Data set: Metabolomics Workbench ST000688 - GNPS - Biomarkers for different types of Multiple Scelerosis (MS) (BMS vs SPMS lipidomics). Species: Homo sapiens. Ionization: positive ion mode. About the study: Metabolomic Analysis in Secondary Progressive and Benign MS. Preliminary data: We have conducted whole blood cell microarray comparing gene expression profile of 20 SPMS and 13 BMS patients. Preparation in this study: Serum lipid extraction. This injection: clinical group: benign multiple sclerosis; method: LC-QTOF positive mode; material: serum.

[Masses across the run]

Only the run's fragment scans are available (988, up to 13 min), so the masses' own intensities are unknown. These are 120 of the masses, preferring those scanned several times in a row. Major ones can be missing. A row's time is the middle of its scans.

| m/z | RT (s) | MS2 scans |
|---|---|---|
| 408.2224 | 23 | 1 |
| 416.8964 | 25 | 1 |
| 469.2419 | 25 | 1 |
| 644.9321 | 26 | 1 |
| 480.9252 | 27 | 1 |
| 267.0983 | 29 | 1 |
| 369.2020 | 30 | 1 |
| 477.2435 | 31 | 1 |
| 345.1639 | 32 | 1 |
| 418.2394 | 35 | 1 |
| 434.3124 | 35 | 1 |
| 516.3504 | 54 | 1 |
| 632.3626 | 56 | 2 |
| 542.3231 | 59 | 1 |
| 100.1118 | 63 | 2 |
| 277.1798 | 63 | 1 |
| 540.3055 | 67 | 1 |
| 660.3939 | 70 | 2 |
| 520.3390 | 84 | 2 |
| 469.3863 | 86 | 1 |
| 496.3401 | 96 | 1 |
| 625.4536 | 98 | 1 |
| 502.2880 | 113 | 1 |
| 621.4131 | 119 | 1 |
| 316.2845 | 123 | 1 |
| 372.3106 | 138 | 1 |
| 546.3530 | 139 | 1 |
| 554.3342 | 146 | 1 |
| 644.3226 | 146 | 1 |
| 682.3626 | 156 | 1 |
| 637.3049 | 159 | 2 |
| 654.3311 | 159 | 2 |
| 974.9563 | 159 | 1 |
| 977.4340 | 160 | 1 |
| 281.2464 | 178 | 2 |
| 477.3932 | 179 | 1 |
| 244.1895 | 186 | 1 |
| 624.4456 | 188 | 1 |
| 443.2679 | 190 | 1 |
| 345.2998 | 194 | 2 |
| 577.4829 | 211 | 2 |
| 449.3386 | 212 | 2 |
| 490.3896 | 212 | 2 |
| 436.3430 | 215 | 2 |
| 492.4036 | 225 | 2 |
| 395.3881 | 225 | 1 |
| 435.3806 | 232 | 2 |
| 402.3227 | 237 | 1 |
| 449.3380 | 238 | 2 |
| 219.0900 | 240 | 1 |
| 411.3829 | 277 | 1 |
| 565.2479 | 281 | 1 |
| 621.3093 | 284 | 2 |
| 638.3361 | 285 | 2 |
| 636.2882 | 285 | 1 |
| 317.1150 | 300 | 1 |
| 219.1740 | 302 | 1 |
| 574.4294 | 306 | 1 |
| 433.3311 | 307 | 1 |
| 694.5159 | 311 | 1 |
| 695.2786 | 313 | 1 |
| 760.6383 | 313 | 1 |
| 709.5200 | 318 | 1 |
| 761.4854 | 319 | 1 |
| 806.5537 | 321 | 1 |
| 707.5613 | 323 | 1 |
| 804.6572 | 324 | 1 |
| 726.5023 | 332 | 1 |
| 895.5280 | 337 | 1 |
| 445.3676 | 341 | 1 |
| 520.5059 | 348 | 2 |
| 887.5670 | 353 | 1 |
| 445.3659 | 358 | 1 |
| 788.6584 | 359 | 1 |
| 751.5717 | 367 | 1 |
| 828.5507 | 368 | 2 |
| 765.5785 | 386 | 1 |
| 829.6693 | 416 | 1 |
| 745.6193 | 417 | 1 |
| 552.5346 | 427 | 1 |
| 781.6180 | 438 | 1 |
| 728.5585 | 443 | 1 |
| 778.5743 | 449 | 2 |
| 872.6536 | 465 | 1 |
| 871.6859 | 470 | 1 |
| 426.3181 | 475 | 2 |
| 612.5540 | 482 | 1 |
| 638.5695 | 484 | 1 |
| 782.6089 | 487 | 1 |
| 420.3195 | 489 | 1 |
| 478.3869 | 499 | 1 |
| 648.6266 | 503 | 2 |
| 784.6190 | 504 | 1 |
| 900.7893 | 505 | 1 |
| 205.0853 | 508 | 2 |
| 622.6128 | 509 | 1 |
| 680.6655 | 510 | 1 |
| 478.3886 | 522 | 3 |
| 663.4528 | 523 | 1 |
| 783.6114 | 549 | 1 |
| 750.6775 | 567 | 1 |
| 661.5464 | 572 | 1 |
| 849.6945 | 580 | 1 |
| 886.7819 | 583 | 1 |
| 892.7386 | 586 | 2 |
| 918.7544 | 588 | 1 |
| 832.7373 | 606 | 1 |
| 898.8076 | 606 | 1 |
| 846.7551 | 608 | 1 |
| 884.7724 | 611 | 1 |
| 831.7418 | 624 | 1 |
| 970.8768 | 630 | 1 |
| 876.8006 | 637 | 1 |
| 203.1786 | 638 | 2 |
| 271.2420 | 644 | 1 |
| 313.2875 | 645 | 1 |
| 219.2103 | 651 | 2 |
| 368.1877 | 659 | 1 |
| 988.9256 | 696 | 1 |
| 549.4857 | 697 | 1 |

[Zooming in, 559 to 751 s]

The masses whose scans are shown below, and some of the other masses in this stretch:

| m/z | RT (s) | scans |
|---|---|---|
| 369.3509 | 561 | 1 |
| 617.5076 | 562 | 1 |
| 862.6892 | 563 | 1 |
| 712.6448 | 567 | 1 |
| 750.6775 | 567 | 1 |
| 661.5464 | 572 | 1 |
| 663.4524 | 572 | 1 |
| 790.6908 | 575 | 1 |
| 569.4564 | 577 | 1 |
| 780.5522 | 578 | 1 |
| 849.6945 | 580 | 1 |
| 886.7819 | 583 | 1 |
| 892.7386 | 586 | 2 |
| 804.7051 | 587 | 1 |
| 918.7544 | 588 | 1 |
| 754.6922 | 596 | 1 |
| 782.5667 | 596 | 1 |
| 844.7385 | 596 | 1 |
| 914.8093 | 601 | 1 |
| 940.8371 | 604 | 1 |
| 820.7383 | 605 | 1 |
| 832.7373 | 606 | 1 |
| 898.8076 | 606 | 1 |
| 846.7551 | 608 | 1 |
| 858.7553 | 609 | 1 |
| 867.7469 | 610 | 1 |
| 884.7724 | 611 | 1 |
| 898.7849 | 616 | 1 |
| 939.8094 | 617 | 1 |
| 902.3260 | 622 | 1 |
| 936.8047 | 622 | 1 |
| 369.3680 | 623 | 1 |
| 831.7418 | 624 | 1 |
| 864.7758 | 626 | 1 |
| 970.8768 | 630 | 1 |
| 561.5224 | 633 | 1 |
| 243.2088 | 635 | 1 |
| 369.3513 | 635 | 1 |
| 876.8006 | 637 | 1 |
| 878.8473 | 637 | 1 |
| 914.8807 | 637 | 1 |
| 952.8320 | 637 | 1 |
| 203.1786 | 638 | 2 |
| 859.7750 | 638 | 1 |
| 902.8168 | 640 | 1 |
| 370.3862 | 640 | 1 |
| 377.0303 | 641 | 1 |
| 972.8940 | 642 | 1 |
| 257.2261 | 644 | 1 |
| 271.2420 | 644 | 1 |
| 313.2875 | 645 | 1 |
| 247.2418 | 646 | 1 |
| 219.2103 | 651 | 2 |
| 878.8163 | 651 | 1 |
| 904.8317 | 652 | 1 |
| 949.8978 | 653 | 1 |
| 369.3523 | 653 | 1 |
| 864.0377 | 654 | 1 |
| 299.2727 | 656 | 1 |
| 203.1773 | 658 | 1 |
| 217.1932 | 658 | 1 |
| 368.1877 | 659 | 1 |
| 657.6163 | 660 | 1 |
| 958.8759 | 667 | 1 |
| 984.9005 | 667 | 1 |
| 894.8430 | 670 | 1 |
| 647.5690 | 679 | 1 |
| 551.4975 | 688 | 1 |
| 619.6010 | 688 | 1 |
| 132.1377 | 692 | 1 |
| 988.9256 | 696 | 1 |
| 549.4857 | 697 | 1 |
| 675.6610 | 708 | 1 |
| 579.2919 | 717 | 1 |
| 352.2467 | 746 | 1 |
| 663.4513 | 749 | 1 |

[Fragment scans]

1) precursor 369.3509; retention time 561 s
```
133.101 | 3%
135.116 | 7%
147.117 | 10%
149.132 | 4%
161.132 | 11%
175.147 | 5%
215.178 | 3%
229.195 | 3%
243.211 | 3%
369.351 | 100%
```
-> Ion formula C27H45+; adduct and structure open. May be an in-source fragment.
Assigned peaks: 369.351 = precursor | 243.211 = C18H27+ | 229.195 = C17H25+ | 215.178 = C16H23+ | 175.147 = C13H19+ | 161.132 = C12H17+ | 149.132 = C11H17+ | 147.117 = C11H15+ | 135.116 = C10H15+ | 133.101 = C10H13+

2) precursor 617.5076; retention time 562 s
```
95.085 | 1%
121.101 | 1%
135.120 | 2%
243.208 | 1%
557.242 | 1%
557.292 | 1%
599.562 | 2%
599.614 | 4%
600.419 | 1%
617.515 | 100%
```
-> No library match. No confident formula. Fragments with one fitting formula: 121.101 C9H13+, 95.085 C7H11+.

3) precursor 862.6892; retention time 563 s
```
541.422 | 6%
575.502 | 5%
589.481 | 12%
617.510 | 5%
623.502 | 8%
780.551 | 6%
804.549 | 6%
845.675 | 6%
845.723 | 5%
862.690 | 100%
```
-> Tentative composition C55H92NO6+.
Assigned peaks: 862.690 = precursor | 623.502 = C41H67O4+ | 617.510 = C39H69O5+ | 589.481 = C37H65O5+ | 575.502 = C37H67O4+ | 541.422 = C35H57O4+

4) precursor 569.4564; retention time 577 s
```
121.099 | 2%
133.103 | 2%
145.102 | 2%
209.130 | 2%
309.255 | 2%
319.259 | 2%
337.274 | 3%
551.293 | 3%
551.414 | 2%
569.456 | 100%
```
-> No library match. No confident formula. Fragments with one fitting formula: 145.102 C11H13+.

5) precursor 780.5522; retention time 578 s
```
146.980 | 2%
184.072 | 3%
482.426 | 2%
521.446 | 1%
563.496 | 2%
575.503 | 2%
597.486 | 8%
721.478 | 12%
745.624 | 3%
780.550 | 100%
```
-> Likely the lipid PC 34:2 (C42H80NO8P, [M+Na]+). Another ion of the same compound would help confirm this.
Assigned peaks: 780.550 = precursor | 721.478 = C39H71NaO8P+ loss of C3H9N

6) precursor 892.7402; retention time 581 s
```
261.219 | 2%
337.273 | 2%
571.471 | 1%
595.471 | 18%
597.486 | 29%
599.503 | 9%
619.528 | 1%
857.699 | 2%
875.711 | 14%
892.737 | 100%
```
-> triacylglycerol; TG 54:8; C57H94O6; [M+NH4]+. Sum composition; the individual chains are not resolved.
Assigned peaks: 892.737 = precursor | 875.711 = C57H95O6+ loss of NH3 | 857.699 = C57H93O5+ loss of H2O + NH3 | 599.503 = C39H67O4+ | 597.486 = C39H65O4+ | 595.471 = C39H63O4+ | 571.471 = C37H63O4+ | 337.273 = C21H37O3+ | 261.219 = C18H29O+

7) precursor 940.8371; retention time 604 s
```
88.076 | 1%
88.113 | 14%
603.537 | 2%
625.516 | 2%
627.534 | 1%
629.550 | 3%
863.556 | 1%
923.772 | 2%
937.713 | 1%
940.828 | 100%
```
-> Tentative composition C60H110NO6+.
Assigned peaks: 940.828 = precursor | 629.550 = C41H73O4+ | 627.534 = C41H71O4+ | 625.516 = C41H69O4+ | 603.537 = C39H71O4+

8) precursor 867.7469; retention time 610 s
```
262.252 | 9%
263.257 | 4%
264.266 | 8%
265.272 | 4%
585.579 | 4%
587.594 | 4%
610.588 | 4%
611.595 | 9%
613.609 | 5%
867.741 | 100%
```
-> Tentative composition C56H99O6+. Another ion of the same compound would help confirm this.

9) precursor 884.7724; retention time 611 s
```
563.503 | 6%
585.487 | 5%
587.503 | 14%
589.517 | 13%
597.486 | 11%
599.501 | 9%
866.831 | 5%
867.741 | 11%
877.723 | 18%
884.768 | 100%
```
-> Lipid: TG 53:5 (C56H98O6, [M+NH4]+). Only the total of carbons and double bonds is known.
Assigned peaks: 884.768 = precursor | 867.741 = C56H99O6+ loss of NH3 | 599.501 = C39H67O4+ | 597.486 = C39H65O4+ | 589.517 = C38H69O4+ | 587.503 = C38H67O4+ | 585.487 = C38H65O4+ | 563.503 = C36H67O4+

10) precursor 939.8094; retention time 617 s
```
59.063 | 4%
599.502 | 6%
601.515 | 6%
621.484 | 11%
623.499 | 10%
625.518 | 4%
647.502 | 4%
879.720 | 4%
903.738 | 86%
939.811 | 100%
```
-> Ion formula C59H107N2O6+; adduct and structure open. Another ion of the same compound would help confirm this.

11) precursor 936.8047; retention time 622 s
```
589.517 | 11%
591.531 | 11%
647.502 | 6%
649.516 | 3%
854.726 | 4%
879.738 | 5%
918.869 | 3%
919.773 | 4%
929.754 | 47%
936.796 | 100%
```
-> Ion formula C60H106NO6+; adduct and structure open.

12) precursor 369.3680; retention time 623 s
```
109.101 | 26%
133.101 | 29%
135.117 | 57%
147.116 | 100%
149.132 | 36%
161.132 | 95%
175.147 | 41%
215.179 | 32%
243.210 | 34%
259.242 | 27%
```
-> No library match. No confident formula. Fragments with one fitting formula: 161.132 C12H17+, 149.132 C11H17+, 147.116 C11H15+, 135.117 C10H15+, 133.101 C10H13+, 109.101 C8H13+.

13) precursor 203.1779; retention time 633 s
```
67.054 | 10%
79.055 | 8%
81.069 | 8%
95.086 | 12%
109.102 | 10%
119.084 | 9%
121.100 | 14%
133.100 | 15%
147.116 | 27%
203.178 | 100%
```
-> Ion formula C15H23+; adduct and structure open.
Assigned peaks: 203.178 = precursor | 147.116 = C11H15+ loss of C4H8 | 133.100 = C10H13+ loss of C5H10 | 95.086 = C7H11+ | 81.069 = C6H9+ | 79.055 = C6H7+ | 67.054 = C5H7+

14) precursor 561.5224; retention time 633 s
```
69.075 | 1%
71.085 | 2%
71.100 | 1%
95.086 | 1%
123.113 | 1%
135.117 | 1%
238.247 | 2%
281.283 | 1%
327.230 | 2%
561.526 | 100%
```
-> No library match. No confident formula. Fragments with one fitting formula: 135.117 C10H15+, 95.086 C7H11+, 71.085 C5H11+.

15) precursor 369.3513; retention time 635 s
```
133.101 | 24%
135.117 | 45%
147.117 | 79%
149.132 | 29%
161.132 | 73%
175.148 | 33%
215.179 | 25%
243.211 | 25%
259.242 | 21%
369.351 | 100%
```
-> Ion formula C27H45+; adduct and structure open.
Assigned peaks: 369.351 = precursor | 259.242 = C19H31+ | 243.211 = C18H27+ | 215.179 = C16H23+ | 175.148 = C13H19+ | 161.132 = C12H17+ | 149.132 = C11H17+ | 147.117 = C11H15+ | 135.117 = C10H15+ | 133.101 = C10H13+

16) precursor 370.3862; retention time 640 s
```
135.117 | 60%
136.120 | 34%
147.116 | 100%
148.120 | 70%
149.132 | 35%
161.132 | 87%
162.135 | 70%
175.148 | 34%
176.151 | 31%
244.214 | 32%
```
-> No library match. No confident formula. Fragments with one fitting formula: 161.132 C12H17+, 149.132 C11H17+, 147.116 C11H15+, 135.117 C10H15+.

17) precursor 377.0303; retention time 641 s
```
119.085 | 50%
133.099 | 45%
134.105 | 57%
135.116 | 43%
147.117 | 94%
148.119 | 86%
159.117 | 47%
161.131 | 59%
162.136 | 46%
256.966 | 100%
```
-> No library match. No confident formula. Fragments with one fitting formula: 161.131 C12H17+, 159.117 C12H15+, 147.117 C11H15+, 135.116 C10H15+, 119.085 C9H11+.

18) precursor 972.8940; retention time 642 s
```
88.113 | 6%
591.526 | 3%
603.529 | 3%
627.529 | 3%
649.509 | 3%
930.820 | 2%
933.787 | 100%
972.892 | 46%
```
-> Tentative composition C62H118NO6+.

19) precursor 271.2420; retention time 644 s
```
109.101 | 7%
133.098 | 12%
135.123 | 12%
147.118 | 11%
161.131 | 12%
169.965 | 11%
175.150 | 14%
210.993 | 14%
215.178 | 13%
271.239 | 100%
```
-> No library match. No confident formula. Fragments with one fitting formula: 161.131 C12H17+, 109.101 C8H13+.

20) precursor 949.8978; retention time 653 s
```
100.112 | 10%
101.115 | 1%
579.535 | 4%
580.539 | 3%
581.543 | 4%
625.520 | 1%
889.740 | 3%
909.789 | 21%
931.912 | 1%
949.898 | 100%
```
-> Tentative composition C60H118NO6+. The selected precursor is its M+1 isotope peak.

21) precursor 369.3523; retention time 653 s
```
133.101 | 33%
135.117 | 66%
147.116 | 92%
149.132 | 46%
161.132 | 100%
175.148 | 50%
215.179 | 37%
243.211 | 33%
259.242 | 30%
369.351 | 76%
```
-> Ion formula C27H45+; adduct and structure open.
Assigned peaks: 369.351 = precursor | 259.242 = C19H31+ | 243.211 = C18H27+ | 215.179 = C16H23+ | 175.148 = C13H19+ | 161.132 = C12H17+ | 149.132 = C11H17+ | 147.116 = C11H15+ | 135.117 = C10H15+ | 133.101 = C10H13+

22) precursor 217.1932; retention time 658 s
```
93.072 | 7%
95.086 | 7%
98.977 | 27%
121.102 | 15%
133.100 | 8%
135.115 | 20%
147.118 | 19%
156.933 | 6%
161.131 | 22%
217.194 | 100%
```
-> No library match. No confident formula. Precursor loses C4H8 to 161.131. Fragments with one fitting formula: 161.131 C12H17+, 95.086 C7H11+.

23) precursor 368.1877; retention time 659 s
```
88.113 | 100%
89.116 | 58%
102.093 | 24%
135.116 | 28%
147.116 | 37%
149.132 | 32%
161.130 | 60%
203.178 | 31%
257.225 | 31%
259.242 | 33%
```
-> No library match. No confident formula. Fragments with one fitting formula: 149.132 C11H17+, 147.116 C11H15+, 135.116 C10H15+.

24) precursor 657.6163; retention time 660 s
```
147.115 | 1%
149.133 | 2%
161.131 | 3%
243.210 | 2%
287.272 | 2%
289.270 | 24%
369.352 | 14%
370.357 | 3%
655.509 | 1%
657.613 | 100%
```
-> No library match. No confident formula. Fragments with one fitting formula: 161.131 C12H17+.

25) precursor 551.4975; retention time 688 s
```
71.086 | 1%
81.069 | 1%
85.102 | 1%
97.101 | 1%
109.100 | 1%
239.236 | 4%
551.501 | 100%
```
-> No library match. Candidate ion formulas, none certain: C33H68NaO4+, score 0.08. Fragments with one fitting formula: 97.101 C7H13+, 85.102 C6H13+, 81.069 C6H9+, 71.086 C5H11+.

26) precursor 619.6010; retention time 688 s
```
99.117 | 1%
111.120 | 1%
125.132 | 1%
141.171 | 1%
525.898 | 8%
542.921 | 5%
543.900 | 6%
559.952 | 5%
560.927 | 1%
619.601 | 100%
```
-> Reads as inorganic or metal-containing ion.

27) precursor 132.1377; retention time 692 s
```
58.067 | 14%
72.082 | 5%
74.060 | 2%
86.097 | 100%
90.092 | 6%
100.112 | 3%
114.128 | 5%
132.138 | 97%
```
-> Likely formula C7H17NO ([M+H]+, ion C7H18NO+).
Chance of each structure for C7H17NO [M+H]+: N-methyl-N-propylpropan-1-amine oxide, CCC[N+](C)([O-])CCC (in silico), p=0.13 | something else, p=0.87
Assigned peaks: 132.138 = precursor | 114.128 = C7H16N+ loss of H2O | 90.092 = C4H12NO+ loss of C3H6 | 86.097 = C5H12N+ loss of C2H6O

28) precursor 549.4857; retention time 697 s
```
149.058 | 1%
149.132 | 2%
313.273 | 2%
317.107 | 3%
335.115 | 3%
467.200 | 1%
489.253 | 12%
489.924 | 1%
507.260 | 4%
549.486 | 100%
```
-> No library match. No confident formula. Fragments with one fitting formula: 149.132 C11H17+.

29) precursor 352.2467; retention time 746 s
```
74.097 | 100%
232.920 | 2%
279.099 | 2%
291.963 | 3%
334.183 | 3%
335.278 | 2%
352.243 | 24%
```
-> Tentative composition C20H34NO4+. A better scan would help confirm this.

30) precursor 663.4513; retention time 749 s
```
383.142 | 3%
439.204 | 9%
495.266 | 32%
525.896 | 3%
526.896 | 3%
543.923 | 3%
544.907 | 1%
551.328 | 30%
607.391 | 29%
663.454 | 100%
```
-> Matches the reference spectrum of Tris(2,4-di-tert-butylphenyl)phosphate. Formula C42H63O4P, ion [M+H]+, structure CC(C)(C)c1ccc(OP(=O)(Oc2ccc(C(C)(C)C)cc2C(C)(C)C)Oc2ccc(C(C)(C)C)cc2C(C)(C)C)c(C(C)(C)C)c1. Stereochemistry is not determined.
Assigned peaks: 663.454 = precursor | 607.391 = C38H56O4P+ loss of C4H8 | 551.328 = C34H48O4P+ | 495.266 = C30H40O4P+ | 439.204 = C26H32O4P+

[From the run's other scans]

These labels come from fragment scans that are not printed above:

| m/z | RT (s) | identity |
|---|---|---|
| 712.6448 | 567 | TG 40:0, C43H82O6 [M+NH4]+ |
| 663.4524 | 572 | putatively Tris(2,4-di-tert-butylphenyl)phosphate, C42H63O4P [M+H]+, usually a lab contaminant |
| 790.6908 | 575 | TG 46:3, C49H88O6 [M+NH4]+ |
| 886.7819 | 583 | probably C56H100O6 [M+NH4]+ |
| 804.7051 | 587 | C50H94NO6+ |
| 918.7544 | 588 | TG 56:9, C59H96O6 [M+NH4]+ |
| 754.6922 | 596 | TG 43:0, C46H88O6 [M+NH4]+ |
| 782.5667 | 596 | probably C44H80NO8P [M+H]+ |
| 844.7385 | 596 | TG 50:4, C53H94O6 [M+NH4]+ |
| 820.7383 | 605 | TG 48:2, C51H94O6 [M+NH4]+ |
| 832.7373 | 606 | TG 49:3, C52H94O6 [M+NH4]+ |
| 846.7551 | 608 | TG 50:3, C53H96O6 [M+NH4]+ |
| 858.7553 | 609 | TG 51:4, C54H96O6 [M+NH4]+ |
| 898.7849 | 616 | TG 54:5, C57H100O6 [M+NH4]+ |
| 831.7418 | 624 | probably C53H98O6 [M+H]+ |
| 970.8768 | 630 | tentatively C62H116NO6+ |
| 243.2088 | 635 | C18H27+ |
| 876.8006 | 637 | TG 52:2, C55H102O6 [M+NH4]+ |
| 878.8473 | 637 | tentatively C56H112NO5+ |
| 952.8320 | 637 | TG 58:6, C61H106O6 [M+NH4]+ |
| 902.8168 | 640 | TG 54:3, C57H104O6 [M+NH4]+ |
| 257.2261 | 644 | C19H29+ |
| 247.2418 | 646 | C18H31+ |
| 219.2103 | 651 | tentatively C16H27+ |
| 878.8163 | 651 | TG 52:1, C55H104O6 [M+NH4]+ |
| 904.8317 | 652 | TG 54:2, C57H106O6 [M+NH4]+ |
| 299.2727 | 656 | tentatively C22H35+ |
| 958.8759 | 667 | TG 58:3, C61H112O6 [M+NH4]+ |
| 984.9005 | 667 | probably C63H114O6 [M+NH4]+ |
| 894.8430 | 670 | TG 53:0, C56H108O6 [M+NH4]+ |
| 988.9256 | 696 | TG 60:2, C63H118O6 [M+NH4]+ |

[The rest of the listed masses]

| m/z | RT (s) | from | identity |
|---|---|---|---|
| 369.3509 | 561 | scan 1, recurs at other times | C27H45+ (perhaps background, or a peak's tail) |
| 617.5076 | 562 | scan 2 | no label |
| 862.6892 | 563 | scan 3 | tentatively C55H92NO6+ |
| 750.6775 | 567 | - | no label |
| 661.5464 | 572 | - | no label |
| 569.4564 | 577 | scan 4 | no label |
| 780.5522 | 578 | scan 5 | likely PC 34:2, C42H80NO8P [M+Na]+ |
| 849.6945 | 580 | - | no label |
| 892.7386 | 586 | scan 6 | TG 54:8, C57H94O6 [M+NH4]+ |
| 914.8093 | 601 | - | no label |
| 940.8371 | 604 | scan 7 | tentatively C60H110NO6+ |
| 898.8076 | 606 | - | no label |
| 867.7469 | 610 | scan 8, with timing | probably [M+H]+ of the molecule that gives 884.7724 (TG 53:5) |
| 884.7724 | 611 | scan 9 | TG 53:5, C56H98O6 [M+NH4]+ |
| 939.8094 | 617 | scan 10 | probably C59H107N2O6+ |
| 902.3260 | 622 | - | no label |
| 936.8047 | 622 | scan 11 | probably C60H106NO6+ |
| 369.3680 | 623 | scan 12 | no label |
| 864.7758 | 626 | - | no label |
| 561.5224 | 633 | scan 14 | no label |
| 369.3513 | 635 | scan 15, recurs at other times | C27H45+ (perhaps background, or a peak's tail) |
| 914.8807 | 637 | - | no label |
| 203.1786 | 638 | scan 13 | C15H23+ |
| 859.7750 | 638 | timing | probably [M+H]+ of the molecule that gives 876.8006 (TG 52:2) |
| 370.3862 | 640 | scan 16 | no label |
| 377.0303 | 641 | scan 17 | no label |
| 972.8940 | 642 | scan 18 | tentatively C62H118NO6+ |
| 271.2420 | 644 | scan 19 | no label |
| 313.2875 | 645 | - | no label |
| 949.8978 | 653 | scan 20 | perhaps an isotope peak of C60H118NO6+ |
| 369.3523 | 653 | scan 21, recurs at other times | C27H45+ (perhaps background, or a peak's tail) |
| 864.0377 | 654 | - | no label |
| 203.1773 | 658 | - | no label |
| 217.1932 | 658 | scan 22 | no label |
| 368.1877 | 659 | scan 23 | no label |
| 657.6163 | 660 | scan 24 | no label |
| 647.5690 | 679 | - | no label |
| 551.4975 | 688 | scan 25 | no label |
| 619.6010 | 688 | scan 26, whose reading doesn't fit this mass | no label |
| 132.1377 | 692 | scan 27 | probably C7H17NO [M+H]+ |
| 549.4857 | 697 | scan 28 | no label |
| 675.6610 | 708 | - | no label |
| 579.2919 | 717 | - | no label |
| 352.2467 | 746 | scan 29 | tentatively C20H34NO4+ |
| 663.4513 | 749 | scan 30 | putatively Tris(2,4-di-tert-butylphenyl)phosphate, C42H63O4P [M+H]+, usually a lab contaminant |

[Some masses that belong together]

- At 611 s, 2 masses probably come from one molecule, TG 53:5 (C56H98O6): 884.7724 [M+NH4]+ and 867.7469 [M+H]+.
- At 637 s, 2 masses probably come from one molecule, TG 52:2 (C55H102O6): 876.8006 [M+NH4]+ and 859.7750 [M+H]+.